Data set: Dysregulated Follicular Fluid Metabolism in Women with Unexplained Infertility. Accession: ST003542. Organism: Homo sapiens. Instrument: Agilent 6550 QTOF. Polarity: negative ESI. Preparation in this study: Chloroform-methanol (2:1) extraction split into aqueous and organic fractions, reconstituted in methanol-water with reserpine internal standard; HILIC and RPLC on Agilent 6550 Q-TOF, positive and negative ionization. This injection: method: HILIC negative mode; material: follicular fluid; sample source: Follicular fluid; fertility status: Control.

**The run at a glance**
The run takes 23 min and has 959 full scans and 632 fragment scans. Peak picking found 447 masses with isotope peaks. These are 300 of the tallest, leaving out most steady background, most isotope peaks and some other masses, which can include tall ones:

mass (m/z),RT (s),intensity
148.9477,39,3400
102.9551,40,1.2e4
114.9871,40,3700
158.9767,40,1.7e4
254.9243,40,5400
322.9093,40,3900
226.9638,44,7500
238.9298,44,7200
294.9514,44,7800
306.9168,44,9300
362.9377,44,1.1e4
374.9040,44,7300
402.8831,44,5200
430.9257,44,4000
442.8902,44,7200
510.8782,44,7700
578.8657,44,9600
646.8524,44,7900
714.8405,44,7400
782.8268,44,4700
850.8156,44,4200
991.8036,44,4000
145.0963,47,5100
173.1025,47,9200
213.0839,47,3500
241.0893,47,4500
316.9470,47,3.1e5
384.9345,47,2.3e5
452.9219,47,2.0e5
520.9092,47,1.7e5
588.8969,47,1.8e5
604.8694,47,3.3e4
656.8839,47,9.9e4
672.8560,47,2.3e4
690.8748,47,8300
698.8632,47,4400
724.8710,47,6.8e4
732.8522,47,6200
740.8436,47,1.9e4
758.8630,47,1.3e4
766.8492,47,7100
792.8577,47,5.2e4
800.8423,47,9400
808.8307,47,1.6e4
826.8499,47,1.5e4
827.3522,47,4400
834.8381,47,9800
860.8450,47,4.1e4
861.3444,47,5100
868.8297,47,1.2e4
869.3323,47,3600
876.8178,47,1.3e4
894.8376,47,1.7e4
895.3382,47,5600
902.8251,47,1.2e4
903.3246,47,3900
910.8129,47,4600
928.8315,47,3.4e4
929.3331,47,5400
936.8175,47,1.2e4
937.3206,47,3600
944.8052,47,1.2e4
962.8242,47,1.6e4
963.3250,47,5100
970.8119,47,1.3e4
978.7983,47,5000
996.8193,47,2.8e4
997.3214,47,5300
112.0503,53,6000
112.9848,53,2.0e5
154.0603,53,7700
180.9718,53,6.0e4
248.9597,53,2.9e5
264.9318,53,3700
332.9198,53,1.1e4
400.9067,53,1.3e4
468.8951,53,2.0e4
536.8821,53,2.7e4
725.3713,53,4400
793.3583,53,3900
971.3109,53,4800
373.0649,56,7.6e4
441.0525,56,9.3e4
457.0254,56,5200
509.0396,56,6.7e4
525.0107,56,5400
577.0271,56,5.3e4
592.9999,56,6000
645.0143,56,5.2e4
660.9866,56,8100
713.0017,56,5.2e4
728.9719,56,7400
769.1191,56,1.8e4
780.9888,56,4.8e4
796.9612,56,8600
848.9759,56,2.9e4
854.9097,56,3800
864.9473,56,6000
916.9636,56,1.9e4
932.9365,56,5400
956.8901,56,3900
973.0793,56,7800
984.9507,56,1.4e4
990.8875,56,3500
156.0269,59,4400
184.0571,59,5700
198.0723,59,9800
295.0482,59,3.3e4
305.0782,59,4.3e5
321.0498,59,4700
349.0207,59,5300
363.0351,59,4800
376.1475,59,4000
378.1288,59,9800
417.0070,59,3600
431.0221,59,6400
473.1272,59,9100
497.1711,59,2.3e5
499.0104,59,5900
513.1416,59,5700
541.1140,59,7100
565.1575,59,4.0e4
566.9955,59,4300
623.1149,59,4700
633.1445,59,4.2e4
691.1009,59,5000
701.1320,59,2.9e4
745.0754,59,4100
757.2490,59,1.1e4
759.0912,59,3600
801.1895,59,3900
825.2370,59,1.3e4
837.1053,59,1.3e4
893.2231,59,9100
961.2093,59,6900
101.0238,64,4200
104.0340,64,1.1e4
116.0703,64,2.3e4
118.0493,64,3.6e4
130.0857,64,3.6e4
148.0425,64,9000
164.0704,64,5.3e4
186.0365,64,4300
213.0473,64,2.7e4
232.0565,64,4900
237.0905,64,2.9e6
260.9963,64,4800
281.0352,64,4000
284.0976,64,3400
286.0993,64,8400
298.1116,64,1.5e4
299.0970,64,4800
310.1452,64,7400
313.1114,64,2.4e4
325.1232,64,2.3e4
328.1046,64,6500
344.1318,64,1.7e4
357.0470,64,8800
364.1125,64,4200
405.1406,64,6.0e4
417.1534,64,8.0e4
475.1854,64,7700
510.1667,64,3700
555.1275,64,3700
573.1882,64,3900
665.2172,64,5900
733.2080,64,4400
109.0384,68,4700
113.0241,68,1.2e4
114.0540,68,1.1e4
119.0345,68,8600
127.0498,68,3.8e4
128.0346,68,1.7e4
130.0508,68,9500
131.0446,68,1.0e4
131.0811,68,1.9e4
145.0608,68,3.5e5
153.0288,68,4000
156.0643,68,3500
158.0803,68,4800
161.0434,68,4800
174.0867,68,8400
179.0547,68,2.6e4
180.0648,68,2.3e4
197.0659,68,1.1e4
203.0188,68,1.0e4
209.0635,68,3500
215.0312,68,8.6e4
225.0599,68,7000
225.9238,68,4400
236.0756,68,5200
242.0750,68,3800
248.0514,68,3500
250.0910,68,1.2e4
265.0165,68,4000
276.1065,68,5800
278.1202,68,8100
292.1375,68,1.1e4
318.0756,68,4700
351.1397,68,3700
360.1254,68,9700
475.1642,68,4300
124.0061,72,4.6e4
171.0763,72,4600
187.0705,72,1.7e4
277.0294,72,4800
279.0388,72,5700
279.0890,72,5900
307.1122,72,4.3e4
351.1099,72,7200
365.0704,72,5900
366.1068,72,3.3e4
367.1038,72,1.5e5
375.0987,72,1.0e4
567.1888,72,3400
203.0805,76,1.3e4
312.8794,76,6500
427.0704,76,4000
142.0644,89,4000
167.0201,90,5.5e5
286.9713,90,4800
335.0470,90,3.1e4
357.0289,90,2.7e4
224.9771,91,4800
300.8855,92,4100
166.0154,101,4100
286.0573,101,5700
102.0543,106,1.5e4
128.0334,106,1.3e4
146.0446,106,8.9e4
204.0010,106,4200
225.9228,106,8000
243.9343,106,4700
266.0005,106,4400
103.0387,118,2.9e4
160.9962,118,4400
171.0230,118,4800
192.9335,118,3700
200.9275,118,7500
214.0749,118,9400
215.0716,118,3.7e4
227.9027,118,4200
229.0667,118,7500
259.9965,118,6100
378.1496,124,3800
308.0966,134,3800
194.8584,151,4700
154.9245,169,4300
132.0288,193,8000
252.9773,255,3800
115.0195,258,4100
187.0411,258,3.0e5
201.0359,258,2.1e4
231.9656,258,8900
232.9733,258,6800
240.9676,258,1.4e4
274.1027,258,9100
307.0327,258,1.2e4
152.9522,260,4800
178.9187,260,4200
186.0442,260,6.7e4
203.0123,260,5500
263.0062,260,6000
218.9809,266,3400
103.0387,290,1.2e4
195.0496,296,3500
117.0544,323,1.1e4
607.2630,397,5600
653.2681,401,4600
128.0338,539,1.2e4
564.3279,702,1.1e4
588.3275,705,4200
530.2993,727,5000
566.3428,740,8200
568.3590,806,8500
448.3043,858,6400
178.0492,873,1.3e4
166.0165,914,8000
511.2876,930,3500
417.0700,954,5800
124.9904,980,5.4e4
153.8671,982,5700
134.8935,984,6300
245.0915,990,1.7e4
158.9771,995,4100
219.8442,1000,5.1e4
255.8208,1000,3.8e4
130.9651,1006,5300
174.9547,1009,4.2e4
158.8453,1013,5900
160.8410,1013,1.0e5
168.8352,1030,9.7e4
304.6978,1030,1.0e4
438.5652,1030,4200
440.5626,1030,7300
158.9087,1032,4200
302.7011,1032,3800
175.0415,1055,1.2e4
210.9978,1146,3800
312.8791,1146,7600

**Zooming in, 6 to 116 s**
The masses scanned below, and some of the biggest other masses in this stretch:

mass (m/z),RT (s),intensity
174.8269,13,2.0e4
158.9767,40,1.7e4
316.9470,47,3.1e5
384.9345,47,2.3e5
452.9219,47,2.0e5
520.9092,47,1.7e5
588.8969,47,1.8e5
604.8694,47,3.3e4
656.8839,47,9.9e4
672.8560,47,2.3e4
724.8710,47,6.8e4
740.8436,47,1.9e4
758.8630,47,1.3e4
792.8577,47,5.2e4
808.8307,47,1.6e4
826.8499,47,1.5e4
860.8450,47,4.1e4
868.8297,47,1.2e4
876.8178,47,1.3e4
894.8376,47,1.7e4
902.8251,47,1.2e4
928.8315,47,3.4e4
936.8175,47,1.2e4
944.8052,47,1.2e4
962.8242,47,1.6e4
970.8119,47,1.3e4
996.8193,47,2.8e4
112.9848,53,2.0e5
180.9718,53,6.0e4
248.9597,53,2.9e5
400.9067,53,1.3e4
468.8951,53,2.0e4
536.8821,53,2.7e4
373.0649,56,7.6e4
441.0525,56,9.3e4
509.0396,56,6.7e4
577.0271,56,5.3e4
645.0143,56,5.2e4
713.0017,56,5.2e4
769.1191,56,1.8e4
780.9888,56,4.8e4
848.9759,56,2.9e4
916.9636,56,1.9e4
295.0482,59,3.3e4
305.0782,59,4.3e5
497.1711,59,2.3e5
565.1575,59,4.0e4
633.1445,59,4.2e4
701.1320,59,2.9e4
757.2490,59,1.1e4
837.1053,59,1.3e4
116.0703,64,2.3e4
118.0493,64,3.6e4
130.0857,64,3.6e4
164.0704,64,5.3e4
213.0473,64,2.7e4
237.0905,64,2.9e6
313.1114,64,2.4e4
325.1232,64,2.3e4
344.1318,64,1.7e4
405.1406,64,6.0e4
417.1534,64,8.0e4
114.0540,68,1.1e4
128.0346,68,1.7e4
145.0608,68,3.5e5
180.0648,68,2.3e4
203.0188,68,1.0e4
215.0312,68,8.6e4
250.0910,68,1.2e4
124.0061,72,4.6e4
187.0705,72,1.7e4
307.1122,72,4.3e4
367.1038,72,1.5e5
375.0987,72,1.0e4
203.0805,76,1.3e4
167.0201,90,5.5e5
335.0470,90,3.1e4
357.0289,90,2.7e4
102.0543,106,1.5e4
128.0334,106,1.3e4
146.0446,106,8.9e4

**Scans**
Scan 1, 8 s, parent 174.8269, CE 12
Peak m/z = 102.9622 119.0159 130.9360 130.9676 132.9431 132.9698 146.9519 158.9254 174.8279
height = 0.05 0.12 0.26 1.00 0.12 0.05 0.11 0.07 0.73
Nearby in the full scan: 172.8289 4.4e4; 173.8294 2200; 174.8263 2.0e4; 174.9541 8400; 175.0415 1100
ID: Likely inorganic or metal-containing ion. This scan alone may not settle the call. Confidence 0.78.

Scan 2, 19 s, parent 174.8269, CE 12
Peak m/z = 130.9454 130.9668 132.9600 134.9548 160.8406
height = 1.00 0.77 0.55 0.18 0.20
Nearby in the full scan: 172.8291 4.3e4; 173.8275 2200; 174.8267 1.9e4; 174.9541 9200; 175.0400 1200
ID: Likely inorganic or metal-containing ion. Confidence 0.80.

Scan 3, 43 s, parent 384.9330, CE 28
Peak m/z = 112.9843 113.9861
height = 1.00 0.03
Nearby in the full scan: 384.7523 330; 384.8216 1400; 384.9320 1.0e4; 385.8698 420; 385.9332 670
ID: Reads as salt cluster ion (C6O6F9Na2-). This scan alone may not settle the call. Confidence 0.92.

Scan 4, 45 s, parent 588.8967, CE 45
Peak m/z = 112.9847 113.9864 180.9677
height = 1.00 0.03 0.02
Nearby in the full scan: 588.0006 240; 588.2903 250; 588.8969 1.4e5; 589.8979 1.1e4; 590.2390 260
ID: Likely inorganic or metal-containing ion. Confidence 0.80.

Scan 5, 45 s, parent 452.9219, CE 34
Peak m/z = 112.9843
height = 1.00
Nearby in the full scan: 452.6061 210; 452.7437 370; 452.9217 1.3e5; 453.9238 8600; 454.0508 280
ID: Reads as salt cluster ion (C7H3O10F6Na4-). Confidence 0.93.

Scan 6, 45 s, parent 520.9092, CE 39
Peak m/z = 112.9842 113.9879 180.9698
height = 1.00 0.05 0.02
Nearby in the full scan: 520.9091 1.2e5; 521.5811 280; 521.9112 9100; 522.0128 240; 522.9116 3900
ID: Reads as salt cluster ion (C8O8F12Na3-). Confidence 0.68.

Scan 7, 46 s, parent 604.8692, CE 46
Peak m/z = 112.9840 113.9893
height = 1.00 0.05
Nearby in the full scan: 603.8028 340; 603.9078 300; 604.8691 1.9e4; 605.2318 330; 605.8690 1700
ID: Reads as salt cluster ion (C9H9O18Na7K-). Confidence 0.59.

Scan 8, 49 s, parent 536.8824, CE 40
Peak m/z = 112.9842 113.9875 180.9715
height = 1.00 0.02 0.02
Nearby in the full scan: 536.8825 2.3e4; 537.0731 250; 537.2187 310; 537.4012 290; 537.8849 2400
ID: Reads as salt cluster ion (C8H8O16Na6K-). Confidence 0.58.

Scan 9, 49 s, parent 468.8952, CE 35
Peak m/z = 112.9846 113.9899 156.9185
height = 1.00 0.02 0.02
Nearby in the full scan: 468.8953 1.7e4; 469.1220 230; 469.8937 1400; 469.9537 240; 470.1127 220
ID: Reads as salt cluster ion (C7H3O10F6Na3K-). Confidence 0.67.

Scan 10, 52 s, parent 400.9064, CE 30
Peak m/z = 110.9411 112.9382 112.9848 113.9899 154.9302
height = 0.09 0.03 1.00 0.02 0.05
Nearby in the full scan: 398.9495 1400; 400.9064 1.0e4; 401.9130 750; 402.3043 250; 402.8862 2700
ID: Reads as salt cluster ion (C6H6O12Na4K-). Confidence 0.96.

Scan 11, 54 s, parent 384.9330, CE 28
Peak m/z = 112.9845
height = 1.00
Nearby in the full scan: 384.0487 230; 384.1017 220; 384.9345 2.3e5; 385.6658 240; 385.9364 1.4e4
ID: Reads as salt cluster ion (C6O6F9Na2-). This scan alone may not settle the call. Confidence 0.92.

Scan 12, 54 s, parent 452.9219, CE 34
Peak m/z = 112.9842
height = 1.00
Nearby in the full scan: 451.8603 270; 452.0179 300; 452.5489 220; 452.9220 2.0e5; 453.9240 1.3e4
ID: Reads as salt cluster ion (C7H3O10F6Na4-). Confidence 0.93.

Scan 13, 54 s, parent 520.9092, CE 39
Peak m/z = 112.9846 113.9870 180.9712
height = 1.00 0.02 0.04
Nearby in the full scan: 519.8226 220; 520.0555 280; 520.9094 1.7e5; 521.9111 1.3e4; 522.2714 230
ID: Reads as salt cluster ion (C8O8F12Na3-). Confidence 0.68.

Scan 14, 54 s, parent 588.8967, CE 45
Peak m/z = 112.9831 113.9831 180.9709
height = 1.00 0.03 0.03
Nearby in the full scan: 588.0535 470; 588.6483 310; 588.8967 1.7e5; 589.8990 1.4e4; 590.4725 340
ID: Likely inorganic or metal-containing ion. Confidence 0.80.

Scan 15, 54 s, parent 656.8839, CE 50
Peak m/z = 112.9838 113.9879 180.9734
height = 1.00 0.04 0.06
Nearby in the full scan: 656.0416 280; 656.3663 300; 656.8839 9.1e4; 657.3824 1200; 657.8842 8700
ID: Likely inorganic or metal-containing ion. Confidence 0.80.

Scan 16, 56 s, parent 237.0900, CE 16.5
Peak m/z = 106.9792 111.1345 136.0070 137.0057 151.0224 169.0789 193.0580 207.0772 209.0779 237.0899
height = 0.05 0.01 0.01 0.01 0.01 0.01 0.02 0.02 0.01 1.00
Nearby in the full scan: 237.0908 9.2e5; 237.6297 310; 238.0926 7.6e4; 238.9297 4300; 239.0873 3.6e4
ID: C8H17N2O4S-; most likely C8H18N2O4S as [M-H]-. No structure assigned.

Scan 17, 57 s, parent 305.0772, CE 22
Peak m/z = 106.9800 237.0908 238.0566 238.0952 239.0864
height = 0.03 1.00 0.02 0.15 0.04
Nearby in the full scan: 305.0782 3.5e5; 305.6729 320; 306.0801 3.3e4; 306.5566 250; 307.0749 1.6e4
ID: C9H18N2NaO6S-; most likely C8H18N2O4S as [M-H+HCOONa]-. No structure assigned. Another ion of the same compound would help confirm this. Confidence 0.80.
Peak assignments: 237.0908 C8H17N2O4S- (CHNaO2 lost)

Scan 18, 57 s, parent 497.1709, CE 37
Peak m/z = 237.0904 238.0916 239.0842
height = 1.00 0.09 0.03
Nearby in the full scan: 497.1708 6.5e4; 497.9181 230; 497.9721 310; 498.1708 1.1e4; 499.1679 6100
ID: Appears at about the same time as scan 17, and the two masses fit one molecule, C8H18N2O4S, as [M-H+HCOONa]- there and [2M+Na-2H]- here. That would make the ion C16H34N4NaO8S2-.

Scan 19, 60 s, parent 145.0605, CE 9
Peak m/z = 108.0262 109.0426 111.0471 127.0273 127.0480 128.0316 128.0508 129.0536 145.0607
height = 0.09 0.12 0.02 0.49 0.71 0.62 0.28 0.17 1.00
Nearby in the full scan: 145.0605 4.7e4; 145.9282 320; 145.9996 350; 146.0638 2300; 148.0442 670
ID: Tentatively Glutamine, NC(=O)CCC(N)C(=O)O (C5H10N2O3, [M-H]-).

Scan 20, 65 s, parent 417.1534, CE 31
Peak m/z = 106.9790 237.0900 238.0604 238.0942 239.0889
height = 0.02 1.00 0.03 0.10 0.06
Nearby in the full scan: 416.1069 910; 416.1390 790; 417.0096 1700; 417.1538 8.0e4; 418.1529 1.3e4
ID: Candidate ion formulas, none certain: C23H21N4O4-, score 0.20. Losses from the precursor: C6H12O6 to 237.0900.

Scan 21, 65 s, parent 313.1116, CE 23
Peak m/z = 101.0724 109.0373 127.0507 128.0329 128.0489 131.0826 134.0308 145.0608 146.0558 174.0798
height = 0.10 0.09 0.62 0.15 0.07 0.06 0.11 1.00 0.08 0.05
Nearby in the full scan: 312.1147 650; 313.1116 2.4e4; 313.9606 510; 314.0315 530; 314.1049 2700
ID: Appears at about the same time as scan 19, and the two masses fit one molecule, C5H10N2O3, as [M-H]- there and [2M+Na-2H]- here. Without that clue: Ion formula probably C12H17N4O6-. Confidence 0.54.
Peak assignments: 127.0507 C5H7N2O2-; 128.0489 C9H6N-; 145.0608 C5H9N2O3-; 146.0558 C4H8N3O3-

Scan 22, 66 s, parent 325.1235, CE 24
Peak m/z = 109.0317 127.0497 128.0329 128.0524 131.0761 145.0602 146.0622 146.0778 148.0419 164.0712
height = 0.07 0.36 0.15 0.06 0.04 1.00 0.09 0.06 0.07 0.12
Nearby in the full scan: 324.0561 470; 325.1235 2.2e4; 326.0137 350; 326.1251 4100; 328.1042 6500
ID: Losses from the precursor: C6H12O6 to 145.0602.

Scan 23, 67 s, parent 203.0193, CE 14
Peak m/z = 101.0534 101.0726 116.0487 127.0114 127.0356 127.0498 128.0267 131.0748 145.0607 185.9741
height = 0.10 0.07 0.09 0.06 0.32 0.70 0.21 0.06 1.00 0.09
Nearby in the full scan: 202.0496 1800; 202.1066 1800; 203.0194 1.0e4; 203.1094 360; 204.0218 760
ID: Unknown.

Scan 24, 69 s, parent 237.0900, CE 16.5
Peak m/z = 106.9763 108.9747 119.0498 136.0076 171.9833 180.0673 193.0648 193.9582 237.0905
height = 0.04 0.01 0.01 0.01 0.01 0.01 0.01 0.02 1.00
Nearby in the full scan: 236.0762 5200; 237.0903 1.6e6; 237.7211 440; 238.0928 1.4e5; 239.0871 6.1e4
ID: Ion formula probably C8H17N2O4S-.

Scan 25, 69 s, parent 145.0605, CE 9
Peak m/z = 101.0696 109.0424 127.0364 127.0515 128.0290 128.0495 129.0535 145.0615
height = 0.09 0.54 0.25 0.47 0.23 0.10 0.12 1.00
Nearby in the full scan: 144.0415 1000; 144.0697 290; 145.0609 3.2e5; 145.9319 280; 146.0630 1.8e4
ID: The ion is C5H9N2O3-. This scan alone may not settle the call.

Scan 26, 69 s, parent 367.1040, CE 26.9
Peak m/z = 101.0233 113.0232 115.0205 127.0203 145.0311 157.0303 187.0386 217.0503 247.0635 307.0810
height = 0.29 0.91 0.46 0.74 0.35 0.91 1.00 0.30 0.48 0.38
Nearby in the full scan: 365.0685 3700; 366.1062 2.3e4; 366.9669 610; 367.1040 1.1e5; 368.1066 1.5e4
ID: Ion formula probably C14H23O9S-. Confidence 0.60.
Peak assignments: 101.0233 C4H5O3-; 113.0232 C5H5O3-; 115.0205 C5H7OS-; 127.0203 C6H7OS-; 145.0311 C6H9O2S-; 187.0386 C11H7O3-; 247.0635 C10H15O5S-

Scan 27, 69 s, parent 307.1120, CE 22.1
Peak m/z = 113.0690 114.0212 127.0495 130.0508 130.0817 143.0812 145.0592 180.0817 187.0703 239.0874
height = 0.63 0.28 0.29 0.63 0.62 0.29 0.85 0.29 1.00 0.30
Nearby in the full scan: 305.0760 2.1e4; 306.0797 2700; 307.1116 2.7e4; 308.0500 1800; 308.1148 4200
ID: Ion formula probably C11H19N2O8-.

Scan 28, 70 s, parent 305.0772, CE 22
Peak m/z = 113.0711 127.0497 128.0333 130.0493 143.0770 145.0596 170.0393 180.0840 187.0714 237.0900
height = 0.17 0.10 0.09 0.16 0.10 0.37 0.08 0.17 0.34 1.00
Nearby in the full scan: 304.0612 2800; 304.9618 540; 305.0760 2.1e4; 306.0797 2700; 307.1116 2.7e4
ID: Tentatively 4-(2-Hydroxyethyl)-1-piperazineethanesulfonic acid, O=S(=O)(O)CCN1CCN(CCO)CC1 (C8H18N2O4S, [M-H+HCOONa]-). Another ion of the same compound would help confirm this. Confidence 0.54.
Peak assignments: 113.0711 C5H9N2O-; 127.0497 C5H7N2O2-; 128.0333 C5H6NO3-; 130.0493 C5H8NO3-; 187.0714 C7H11N2O4-; 237.0900 C8H17N2O4S- (CHNaO2 lost)

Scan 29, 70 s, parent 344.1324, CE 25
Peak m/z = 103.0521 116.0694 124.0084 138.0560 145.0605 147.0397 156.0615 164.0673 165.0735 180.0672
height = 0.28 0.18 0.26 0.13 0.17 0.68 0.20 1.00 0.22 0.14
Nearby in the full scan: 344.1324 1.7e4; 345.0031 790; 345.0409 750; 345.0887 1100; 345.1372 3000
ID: Ion formula probably C15H22NO8-.

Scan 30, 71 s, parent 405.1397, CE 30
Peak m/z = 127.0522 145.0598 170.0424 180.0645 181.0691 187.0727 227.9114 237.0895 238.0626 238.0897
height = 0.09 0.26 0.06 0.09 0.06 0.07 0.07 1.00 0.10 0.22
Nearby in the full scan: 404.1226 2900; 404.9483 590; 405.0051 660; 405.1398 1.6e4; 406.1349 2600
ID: No confident match or formula.

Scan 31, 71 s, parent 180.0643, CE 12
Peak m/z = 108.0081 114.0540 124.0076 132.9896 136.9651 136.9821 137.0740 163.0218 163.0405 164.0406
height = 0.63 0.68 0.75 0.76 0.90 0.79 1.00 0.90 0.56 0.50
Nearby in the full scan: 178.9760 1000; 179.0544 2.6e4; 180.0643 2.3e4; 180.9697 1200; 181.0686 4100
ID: No annotation.

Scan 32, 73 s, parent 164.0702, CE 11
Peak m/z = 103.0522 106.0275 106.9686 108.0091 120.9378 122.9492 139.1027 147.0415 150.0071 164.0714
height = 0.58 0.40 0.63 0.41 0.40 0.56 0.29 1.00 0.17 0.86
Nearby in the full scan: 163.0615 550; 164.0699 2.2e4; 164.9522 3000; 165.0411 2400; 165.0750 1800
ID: The ion is C9H10NO2-. Much of the strong signal is not assigned to this ion.

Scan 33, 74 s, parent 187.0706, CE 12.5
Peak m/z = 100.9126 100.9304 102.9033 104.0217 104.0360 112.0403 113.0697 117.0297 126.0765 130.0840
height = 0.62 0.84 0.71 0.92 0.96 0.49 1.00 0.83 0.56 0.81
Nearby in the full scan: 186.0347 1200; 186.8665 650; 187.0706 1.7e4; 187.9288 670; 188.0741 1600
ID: Elutes with scan 27, whose fragments include this mass, so it may be a piece broken off in the ion source. From this scan alone: Ion formula probably C7H11N2O4-. This scan alone may not settle the call. Much of the strong signal is not assigned to this ion.

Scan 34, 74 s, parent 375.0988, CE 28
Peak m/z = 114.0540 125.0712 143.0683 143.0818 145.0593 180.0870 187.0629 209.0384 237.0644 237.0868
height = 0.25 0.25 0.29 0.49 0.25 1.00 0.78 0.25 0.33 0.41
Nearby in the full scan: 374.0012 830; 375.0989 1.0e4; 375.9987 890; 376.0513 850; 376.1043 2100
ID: No confident match or formula.

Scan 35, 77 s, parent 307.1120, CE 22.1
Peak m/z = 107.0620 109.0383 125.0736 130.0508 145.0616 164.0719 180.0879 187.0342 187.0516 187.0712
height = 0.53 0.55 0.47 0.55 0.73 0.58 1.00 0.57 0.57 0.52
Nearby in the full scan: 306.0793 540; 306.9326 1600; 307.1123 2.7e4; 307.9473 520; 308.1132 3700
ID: Unknown.

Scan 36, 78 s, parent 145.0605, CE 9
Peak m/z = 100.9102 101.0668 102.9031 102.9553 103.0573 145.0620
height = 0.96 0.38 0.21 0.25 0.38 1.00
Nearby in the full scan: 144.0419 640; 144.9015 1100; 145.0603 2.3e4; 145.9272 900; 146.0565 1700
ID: Ion formula probably C5H9N2O3-.

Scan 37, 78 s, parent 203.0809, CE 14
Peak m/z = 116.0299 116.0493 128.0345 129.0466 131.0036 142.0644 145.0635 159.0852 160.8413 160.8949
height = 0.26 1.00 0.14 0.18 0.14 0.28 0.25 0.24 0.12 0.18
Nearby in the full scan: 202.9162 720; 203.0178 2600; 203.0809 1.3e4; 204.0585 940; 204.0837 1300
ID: The ion is C11H11N2O2-.

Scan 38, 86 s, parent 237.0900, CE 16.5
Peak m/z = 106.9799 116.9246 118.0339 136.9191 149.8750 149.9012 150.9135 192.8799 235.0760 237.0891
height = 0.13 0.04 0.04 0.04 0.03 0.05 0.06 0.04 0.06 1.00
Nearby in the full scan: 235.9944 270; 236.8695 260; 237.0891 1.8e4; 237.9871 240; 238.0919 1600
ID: Ion formula probably C8H17N2O4S-. This scan alone may not settle the call.

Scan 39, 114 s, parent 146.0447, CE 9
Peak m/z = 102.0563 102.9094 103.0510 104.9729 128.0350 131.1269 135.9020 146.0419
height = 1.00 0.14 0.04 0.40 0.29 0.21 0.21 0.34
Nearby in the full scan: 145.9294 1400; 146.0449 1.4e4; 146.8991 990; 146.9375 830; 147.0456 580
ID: The ion is C5H8NO4-. This scan alone may not settle the call.

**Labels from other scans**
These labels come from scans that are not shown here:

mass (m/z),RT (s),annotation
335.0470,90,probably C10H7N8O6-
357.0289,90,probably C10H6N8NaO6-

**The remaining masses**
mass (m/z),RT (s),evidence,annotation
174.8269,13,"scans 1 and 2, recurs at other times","probably an inorganic or metal-containing ion (perhaps background, or a peak's tail)"
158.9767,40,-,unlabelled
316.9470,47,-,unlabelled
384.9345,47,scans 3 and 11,probably a salt cluster ion
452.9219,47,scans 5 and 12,probably a salt cluster ion
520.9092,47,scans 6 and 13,probably a salt cluster ion
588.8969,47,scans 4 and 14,probably an inorganic or metal-containing ion
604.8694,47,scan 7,probably a salt cluster ion
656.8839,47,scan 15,probably an inorganic or metal-containing ion
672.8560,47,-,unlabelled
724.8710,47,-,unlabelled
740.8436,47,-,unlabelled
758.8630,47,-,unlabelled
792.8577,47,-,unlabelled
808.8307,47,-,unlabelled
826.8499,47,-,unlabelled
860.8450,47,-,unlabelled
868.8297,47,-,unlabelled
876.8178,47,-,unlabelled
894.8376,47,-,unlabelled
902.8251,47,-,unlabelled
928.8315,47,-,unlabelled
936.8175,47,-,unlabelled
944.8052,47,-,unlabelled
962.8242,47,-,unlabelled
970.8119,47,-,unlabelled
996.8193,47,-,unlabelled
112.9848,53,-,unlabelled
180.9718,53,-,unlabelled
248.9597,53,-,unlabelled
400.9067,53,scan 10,probably a salt cluster ion
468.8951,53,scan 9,probably a salt cluster ion
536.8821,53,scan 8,probably a salt cluster ion
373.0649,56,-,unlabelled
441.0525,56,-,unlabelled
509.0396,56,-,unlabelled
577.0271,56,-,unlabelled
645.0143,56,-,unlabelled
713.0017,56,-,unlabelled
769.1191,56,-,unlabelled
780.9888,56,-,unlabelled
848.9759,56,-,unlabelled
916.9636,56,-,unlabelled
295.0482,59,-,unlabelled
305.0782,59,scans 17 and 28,"tentatively 4-(2-Hydroxyethyl)-1-piperazineethanesulfonic acid, C8H18N2O4S [M-H+HCOONa]-, usually a lab contaminant"
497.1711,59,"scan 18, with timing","probably [2M+Na-2H]- of the molecule that gives 305.0782 (C8H18N2O4S), usually a lab contaminant"
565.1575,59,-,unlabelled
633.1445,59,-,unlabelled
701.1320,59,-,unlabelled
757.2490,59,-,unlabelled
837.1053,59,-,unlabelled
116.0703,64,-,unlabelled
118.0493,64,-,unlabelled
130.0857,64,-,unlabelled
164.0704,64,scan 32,probably C9H10NO2- (the spectrum may be mixed)
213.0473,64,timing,probably [M-H+HCOONa]- of the molecule that gives 145.0608 (tentatively Glutamine)
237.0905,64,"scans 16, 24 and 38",probably C8H18N2O4S [M-H]-
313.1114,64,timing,probably [2M+Na-2H]- of the molecule that gives 145.0608 (tentatively Glutamine)
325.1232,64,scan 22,unlabelled
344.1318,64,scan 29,tentatively C15H22NO8-
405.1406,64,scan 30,unlabelled
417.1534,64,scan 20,unlabelled
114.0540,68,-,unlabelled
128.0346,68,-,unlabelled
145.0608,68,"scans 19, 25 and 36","tentatively Glutamine, C5H10N2O3 [M-H]-"
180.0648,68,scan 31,unlabelled
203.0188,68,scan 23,unlabelled
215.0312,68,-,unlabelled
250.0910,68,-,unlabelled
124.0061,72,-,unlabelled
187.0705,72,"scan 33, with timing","C7H11N2O4-, probably an in-source fragment of the molecule that gives 307.1122 (tentatively C11H19N2O8-)"
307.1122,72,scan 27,tentatively C11H19N2O8-
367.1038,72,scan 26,tentatively C14H23O9S-
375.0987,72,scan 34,unlabelled
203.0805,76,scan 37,probably C11H11N2O2-
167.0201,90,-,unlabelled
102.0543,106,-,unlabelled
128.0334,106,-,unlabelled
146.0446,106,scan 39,probably C5H8NO4-

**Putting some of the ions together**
- At 59 s, 2 masses probably come from one molecule, tentatively 4-(2-Hydroxyethyl)-1-piperazineethanesulfonic acid (C8H18N2O4S), usually a lab contaminant: 305.0782 [M-H+HCOONa]- and 497.1711 [2M+Na-2H]-.
- At 68 s, 3 masses probably come from one molecule, tentatively Glutamine (C5H10N2O3): 145.0608 [M-H]-, 213.0473 [M-H+HCOONa]- and 313.1114 [2M+Na-2H]-.